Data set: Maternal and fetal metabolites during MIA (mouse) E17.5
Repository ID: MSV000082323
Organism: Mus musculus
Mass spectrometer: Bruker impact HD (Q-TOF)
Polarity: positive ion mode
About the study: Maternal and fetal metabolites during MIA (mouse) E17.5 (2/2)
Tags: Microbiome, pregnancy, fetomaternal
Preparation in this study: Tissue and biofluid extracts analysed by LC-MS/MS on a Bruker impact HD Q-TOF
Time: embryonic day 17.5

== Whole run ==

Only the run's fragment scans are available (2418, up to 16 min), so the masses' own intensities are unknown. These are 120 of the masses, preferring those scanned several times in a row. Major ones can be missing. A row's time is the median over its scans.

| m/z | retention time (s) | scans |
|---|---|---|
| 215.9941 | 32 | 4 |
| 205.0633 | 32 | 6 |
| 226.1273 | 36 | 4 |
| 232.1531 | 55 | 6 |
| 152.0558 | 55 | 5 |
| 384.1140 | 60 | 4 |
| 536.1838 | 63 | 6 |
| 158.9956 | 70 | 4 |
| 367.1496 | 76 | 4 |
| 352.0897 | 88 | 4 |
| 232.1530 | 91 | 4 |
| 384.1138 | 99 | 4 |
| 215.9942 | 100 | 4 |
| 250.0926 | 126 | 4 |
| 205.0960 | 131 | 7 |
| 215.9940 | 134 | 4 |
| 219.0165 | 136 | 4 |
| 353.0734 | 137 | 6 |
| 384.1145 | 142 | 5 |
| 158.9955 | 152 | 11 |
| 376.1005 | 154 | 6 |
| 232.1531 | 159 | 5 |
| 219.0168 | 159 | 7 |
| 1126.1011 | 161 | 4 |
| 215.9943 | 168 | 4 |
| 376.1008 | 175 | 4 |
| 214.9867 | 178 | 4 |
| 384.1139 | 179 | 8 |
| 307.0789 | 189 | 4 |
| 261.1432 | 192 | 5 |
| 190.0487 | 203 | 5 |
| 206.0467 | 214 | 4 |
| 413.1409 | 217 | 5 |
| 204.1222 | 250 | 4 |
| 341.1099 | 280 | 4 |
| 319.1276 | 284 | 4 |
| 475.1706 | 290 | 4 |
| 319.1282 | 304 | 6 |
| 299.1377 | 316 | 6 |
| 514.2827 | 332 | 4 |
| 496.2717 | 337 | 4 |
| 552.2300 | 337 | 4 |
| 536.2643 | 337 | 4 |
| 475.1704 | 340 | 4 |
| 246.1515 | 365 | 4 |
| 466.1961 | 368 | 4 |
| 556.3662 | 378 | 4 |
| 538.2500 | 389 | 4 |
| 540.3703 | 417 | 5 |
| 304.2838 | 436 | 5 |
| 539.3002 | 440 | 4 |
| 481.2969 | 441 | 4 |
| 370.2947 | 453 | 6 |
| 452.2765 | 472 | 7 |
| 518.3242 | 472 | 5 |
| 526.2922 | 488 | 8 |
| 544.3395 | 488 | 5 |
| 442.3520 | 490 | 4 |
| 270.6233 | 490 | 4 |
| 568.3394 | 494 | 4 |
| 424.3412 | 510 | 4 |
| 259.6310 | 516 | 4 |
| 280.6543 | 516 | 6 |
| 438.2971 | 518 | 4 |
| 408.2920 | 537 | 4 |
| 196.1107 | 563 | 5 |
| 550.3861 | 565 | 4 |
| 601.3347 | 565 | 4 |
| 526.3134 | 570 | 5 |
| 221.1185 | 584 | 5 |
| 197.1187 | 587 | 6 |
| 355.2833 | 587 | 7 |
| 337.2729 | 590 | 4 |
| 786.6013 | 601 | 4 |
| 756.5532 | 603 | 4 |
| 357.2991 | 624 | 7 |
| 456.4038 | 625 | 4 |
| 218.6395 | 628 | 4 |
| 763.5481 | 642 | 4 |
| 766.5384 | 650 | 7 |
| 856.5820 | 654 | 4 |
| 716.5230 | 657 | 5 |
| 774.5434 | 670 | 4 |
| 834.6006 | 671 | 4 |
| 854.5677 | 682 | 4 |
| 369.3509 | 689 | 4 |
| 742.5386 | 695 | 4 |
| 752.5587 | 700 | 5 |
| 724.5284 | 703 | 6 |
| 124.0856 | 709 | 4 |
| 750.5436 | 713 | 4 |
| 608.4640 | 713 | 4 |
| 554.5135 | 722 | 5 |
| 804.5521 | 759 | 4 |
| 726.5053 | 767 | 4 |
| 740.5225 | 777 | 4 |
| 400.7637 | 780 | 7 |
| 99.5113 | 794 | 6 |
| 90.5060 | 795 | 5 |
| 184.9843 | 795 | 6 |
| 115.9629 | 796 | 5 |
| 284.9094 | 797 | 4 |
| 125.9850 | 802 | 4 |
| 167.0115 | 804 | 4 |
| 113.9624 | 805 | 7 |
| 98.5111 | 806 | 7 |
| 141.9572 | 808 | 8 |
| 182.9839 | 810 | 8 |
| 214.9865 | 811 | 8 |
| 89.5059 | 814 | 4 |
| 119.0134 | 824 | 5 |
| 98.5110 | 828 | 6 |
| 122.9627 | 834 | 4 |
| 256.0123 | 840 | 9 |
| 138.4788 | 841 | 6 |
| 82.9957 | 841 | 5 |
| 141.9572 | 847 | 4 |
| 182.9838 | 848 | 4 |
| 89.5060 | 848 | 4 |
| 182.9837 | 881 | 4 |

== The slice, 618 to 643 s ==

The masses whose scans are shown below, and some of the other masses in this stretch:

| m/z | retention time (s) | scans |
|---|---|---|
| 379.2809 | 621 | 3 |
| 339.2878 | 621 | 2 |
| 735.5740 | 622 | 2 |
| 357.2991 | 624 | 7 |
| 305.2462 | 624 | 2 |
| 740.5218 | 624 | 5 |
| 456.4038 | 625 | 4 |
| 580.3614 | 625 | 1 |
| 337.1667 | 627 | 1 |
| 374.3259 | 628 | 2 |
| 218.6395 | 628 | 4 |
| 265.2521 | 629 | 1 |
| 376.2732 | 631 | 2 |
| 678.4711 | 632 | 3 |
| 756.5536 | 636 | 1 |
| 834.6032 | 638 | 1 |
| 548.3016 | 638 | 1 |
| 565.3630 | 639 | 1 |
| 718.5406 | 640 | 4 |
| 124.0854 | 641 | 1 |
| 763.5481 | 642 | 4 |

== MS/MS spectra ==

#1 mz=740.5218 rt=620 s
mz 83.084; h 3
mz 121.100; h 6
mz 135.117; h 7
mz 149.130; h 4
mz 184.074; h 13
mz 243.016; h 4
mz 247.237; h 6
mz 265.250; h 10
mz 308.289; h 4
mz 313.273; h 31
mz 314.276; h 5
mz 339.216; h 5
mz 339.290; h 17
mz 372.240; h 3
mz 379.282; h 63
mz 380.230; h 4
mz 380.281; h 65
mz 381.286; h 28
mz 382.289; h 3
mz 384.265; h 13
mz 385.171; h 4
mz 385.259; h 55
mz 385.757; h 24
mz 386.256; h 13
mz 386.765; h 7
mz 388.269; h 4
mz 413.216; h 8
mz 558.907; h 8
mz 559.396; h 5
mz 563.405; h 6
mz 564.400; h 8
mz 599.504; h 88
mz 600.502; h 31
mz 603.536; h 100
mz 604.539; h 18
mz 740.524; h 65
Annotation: Formula only (level 4): ion C41H75NO8P+; adduct uncertain.
Peaks:
- 740.524 = C41H75NO8P+ precursor
- 564.400 = C29H59NO7P+ loss of C12H16O
- 563.405 = C30H60O7P+ loss of C11H15NO
- 379.282 = C23H39O4+
- 339.290 = C24H37N+•
- 339.216 = C19H31O5+
- 313.273 = C19H37O3+
- 265.250 = C18H33O+
- 135.117 = C10H15+
- 121.100 = C9H13+

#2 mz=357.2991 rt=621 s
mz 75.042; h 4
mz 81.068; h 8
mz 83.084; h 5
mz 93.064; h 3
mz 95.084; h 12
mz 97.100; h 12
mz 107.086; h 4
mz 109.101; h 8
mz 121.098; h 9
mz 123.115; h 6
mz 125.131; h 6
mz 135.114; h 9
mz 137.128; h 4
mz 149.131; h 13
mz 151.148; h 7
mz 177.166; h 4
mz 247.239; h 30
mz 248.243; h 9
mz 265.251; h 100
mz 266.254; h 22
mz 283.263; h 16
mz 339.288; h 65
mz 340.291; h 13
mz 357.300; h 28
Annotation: [M+H]+ of C21H40O4. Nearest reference: MG 18:1; the fit is partial. Double-bond position and branching are not determined. Belongs to monoacylglycerol.
Peaks:
- 357.300 = C21H41O4+ precursor
- 339.288 = C21H39O3+ loss of H2O
- 265.251 = C18H33O+ loss of C3H8O3
- 247.239 = C18H31+
- 151.148 = C11H19+
- 149.131 = C11H17+
- 125.131 = C9H17+
- 123.115 = C9H15+
- 109.101 = C8H13+
- 107.086 = C8H11+
- 97.100 = C7H13+

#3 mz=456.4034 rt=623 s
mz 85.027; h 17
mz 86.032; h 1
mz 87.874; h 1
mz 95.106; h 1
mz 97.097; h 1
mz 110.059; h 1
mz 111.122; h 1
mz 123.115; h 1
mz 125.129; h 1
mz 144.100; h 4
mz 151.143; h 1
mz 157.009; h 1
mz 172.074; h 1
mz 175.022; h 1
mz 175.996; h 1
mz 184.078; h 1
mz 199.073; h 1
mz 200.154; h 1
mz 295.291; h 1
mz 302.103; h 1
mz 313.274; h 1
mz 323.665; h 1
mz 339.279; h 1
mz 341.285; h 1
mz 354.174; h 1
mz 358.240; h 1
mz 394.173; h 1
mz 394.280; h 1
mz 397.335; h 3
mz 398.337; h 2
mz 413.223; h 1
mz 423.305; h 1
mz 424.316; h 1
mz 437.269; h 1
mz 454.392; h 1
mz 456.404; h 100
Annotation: Best ion formula, uncertain: C27H54NO4+.

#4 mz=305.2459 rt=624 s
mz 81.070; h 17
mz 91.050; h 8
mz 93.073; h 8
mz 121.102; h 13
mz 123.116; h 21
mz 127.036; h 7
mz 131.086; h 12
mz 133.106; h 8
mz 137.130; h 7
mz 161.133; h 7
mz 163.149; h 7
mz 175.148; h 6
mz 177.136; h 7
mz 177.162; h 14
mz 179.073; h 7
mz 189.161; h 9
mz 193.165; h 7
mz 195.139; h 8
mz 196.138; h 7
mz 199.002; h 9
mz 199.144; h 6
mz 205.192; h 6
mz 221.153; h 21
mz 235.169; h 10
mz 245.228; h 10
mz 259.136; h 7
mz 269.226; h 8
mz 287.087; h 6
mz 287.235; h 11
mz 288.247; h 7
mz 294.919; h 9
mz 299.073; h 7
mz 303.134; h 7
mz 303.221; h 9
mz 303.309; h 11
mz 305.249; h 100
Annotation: Mass differences fit H2O to 287.235. Candidate ion formulas, none certain: C20H33O2+ 0.78. The first would be C20H32O2 as [M+H]+. Assuming C20H33O2+: fragment formulas: 287.235 C20H31O+, 269.226 C20H29+, 235.169 C15H23O2+, 221.153 C14H21O2+, 177.162 C13H21+, 175.148 C13H19+, 123.116 C9H15+, 81.070 C6H9+.

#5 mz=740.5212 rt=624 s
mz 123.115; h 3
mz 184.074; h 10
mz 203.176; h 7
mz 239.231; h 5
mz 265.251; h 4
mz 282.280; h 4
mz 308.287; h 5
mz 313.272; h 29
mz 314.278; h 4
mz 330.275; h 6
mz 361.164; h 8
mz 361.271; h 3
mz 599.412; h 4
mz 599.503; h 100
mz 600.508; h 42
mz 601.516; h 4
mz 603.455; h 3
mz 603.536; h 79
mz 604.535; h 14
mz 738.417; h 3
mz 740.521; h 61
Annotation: The ion is C41H75NO8P+. Class: Glycerophospholipids.
Peaks:
- 740.521 = C41H75NO8P+ precursor
- 604.535 = C39H72O4+•
- 599.503 = C39H67O4+ loss of C2H8NO4P
- 313.272 = C19H37O3+

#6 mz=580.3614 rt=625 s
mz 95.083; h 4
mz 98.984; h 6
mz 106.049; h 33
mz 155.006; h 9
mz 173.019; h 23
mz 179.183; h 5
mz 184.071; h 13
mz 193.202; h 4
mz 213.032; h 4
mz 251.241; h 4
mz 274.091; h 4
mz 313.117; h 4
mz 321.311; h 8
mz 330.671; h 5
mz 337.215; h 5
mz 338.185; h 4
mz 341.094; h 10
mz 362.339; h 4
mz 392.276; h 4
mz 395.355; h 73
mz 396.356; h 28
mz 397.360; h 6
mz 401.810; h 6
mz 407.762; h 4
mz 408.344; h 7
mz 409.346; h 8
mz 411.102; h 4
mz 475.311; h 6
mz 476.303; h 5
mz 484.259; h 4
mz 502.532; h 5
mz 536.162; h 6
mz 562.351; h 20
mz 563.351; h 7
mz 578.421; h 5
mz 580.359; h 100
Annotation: Mass differences fit H2O to 562.351. Low-mass fragments fit 106.049 C3H8NO3+.

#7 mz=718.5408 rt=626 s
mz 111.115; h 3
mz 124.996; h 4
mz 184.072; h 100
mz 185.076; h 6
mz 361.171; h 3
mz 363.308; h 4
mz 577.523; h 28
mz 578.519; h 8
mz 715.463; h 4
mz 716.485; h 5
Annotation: Level 4: C39H77NO8P+.
Peaks:
- 184.072 = C5H15NO4P+

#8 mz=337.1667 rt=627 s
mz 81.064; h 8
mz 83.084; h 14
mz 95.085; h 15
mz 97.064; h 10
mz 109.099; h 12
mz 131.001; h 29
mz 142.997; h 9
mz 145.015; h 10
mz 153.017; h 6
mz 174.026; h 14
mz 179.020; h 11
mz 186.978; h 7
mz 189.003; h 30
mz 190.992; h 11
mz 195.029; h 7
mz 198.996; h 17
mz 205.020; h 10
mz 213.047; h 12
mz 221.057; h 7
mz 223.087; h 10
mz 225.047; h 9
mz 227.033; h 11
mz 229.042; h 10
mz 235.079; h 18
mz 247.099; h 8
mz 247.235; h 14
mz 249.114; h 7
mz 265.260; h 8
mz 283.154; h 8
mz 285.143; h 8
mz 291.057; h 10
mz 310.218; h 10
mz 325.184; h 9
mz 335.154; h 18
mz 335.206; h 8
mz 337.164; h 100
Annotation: Low-mass fragments fit 95.085 C7H11+.

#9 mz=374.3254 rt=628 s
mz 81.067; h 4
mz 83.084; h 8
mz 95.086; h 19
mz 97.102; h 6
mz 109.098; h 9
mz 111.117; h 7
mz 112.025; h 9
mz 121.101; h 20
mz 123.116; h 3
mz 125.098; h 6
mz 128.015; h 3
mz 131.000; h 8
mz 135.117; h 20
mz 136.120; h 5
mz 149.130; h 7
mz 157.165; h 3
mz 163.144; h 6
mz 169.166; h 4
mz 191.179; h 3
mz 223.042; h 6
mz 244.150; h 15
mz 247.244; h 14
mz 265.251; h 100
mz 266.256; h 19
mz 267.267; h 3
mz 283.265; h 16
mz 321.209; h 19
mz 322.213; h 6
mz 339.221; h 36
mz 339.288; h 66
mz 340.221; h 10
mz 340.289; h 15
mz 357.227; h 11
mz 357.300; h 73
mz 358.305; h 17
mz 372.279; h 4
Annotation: Appears at about the same time as scan 2, and the two masses fit one molecule, C21H40O4, as [M+H]+ there and [M+NH4]+ here. That would make the ion C21H44NO4+.

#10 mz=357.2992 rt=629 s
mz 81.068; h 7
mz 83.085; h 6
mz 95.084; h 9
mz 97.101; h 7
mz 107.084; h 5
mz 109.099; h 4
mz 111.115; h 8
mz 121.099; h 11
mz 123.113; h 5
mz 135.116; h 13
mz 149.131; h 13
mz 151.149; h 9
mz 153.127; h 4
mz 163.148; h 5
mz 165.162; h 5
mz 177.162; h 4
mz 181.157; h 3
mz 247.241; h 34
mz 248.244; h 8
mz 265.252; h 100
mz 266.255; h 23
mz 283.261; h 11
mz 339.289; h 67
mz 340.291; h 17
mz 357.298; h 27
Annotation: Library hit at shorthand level: MG 18:1 | C21H40O4 | [M+H]+. Class: monoacylglycerol.
Peaks:
- 357.298 = C21H41O4+ precursor
- 339.289 = C21H39O3+ loss of H2O
- 283.261 = C18H35O2+ loss of C3H6O2
- 265.252 = C18H33O+ loss of C3H8O3
- 247.241 = C18H31+
- 177.162 = C13H21+
- 165.162 = C12H21+ loss of C9H20O4
- 163.148 = C12H19+
- 153.127 = C10H17O+
- 149.131 = C11H17+
- 135.116 = C10H15+
- 107.084 = C8H11+
- 97.101 = C7H13+
- 95.084 = C7H11+
- 83.085 = C6H11+

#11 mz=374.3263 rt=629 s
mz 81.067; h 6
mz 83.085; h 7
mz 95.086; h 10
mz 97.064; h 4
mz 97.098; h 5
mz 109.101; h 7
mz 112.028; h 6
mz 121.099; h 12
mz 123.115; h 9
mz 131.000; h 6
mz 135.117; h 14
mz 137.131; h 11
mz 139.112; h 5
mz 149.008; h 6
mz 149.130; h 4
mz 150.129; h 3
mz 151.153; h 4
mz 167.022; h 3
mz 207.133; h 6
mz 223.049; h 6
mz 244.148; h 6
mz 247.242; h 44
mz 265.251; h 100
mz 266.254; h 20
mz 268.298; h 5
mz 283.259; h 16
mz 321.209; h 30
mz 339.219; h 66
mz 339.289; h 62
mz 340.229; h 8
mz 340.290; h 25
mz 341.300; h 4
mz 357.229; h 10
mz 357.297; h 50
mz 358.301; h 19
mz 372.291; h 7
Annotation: Elutes with scan 10, and the two masses fit one molecule, C21H40O4, as [M+H]+ there and [M+NH4]+ here. [M+NH4]+ of MG 18:1, C21H40O4.
Peaks:
- 357.297 = C21H41O4+ loss of NH3
- 339.289 = C21H39O3+ loss of H2O + NH3
- 268.298 = C18H38N+ loss of C3H6O4
- 265.251 = C18H33O+
- 247.242 = C18H31+
- 139.112 = C9H15O+
- 137.131 = C10H17+
- 135.117 = C10H15+
- 123.115 = C9H15+
- 109.101 = C8H13+
- 95.086 = C7H11+
- 83.085 = C6H11+

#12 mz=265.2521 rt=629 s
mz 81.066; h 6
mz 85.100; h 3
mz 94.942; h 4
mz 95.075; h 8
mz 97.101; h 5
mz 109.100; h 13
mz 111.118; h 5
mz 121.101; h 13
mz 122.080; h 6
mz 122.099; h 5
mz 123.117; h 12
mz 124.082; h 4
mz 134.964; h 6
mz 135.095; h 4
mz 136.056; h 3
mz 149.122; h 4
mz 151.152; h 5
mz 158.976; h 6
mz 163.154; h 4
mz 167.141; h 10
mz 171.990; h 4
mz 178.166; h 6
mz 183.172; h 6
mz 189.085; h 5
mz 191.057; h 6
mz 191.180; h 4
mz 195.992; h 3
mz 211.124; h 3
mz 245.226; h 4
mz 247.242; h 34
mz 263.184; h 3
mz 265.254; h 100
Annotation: Mass differences fit H2O to 247.242. Candidate ion formulas, none certain: C18H33O+ 0.94. Assuming C18H33O+: peaks explained: 247.242 C18H31+, 167.141 C11H19O+, 123.117 C9H15+, 121.101 C9H13+, 109.100 C8H13+, 97.101 C7H13+, 85.100 C6H13+.

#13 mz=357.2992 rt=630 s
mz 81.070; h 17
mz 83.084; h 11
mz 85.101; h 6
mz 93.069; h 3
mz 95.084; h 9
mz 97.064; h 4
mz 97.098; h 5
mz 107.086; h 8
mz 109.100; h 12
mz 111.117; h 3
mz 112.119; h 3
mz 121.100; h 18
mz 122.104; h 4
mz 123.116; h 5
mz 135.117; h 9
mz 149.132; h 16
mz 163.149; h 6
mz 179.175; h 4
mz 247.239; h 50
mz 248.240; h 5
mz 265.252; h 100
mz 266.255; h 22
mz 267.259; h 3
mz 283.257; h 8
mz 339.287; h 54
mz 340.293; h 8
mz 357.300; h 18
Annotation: MG 18:1, C21H40O4, [M+H]+ (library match). Belongs to monoacylglycerol.
Peaks:
- 357.300 = C21H41O4+ precursor
- 339.287 = C21H39O3+ loss of H2O
- 265.252 = C18H33O+ loss of C3H8O3
- 247.239 = C18H31+
- 149.132 = C11H17+
- 135.117 = C10H15+
- 123.116 = C9H15+
- 121.100 = C9H13+
- 111.117 = C8H15+
- 109.100 = C8H13+
- 97.064 = C6H9O+
- 95.084 = C7H11+
- 93.069 = C7H9+
- 85.101 = C6H13+
- 83.084 = C6H11+
- 81.070 = C6H9+

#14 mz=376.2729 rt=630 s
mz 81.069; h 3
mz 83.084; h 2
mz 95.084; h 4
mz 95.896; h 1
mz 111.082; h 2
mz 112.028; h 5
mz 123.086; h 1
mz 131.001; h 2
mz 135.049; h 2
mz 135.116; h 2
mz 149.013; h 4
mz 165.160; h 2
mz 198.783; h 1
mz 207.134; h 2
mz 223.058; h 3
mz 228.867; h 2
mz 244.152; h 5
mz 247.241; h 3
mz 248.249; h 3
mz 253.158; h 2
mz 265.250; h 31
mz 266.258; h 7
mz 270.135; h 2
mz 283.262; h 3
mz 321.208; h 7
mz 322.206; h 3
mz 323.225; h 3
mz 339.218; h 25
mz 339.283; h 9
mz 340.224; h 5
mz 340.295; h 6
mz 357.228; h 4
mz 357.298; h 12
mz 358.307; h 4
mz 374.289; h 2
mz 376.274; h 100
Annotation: Mass differences fit HCl to 340.295. Low-mass fragments fit 135.116 C10H15+, 95.084 C7H11+, 81.069 C6H9+.

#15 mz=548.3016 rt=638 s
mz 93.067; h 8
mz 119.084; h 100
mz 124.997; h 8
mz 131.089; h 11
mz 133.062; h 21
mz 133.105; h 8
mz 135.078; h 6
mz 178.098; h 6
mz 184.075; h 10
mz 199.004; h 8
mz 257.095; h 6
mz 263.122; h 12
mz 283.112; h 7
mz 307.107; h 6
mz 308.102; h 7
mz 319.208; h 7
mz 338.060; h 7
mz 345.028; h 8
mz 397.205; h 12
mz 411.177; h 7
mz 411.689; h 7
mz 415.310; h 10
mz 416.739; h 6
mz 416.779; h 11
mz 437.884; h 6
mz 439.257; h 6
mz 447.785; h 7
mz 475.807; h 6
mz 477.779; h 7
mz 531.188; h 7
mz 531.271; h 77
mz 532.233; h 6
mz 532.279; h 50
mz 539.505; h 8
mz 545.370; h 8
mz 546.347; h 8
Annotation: C33H42NO6+; most likely C33H38O6 as [M+NH4]+. No structure assigned. This scan alone may not settle the call.
Peaks:
- 532.279 = C33H40O6+•
- 531.271 = C33H39O6+ loss of NH3
- 411.177 = C24H27O6+ loss of C9H15N
- 319.208 = C16H31O6+
- 283.112 = C21H15O+
- 257.095 = C19H13O+
- 184.075 = C12H10NO+
- 119.084 = C9H11+

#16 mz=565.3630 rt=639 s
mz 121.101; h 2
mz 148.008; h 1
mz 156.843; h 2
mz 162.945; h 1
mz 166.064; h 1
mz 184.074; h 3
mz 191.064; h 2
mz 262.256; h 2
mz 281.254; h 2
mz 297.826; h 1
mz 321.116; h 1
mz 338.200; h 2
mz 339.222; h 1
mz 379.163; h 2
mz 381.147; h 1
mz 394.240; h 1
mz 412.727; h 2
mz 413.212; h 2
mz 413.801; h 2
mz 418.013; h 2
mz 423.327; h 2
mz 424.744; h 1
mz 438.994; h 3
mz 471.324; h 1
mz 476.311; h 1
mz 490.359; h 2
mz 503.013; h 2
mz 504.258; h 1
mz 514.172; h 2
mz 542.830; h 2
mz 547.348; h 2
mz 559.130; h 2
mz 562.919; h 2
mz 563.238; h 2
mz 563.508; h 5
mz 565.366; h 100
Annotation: Mass differences fit H2O to 547.348. Low-mass fragments fit 121.101 C9H13+.

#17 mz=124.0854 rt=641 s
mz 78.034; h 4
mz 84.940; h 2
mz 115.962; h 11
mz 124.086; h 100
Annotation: Likely inorganic or metal-containing ion. This scan alone may not settle the call.

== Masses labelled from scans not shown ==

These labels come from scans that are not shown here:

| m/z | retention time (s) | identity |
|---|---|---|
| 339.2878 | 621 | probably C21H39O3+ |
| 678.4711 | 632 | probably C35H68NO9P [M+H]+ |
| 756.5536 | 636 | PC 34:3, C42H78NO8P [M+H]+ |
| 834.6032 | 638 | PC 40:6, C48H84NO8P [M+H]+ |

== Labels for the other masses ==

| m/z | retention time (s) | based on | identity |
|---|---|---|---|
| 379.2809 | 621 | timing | probably [M+Na]+ of the molecule that gives 357.2991 (putatively MG 18:1) |
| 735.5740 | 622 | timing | probably [2M+Na]+ of the molecule that gives 357.2991 (putatively MG 18:1) |
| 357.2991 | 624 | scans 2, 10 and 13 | putatively MG 18:1, C21H40O4 [M+H]+ |
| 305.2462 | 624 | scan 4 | not assigned |
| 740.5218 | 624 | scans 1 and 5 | C41H75NO8P+ |
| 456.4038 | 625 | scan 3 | tentatively C27H54NO4+ |
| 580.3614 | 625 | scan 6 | not assigned |
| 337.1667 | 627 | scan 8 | not assigned |
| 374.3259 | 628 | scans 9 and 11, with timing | probably [M+NH4]+ of the molecule that gives 357.2991 (putatively MG 18:1) |
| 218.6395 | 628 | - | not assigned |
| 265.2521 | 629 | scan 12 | not assigned |
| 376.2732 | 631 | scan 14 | not assigned |
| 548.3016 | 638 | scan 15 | probably C33H38O6 [M+NH4]+ |
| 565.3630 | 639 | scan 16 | not assigned |
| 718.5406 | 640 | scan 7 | C39H77NO8P+ |
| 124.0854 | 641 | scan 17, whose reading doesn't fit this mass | not assigned |
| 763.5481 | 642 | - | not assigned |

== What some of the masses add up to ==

- At 624 s, 4 masses probably come from one molecule, putatively MG 18:1 (C21H40O4): 357.2991 [M+H]+, 379.2809 [M+Na]+, 374.3259 [M+NH4]+ and 735.5740 [2M+Na]+.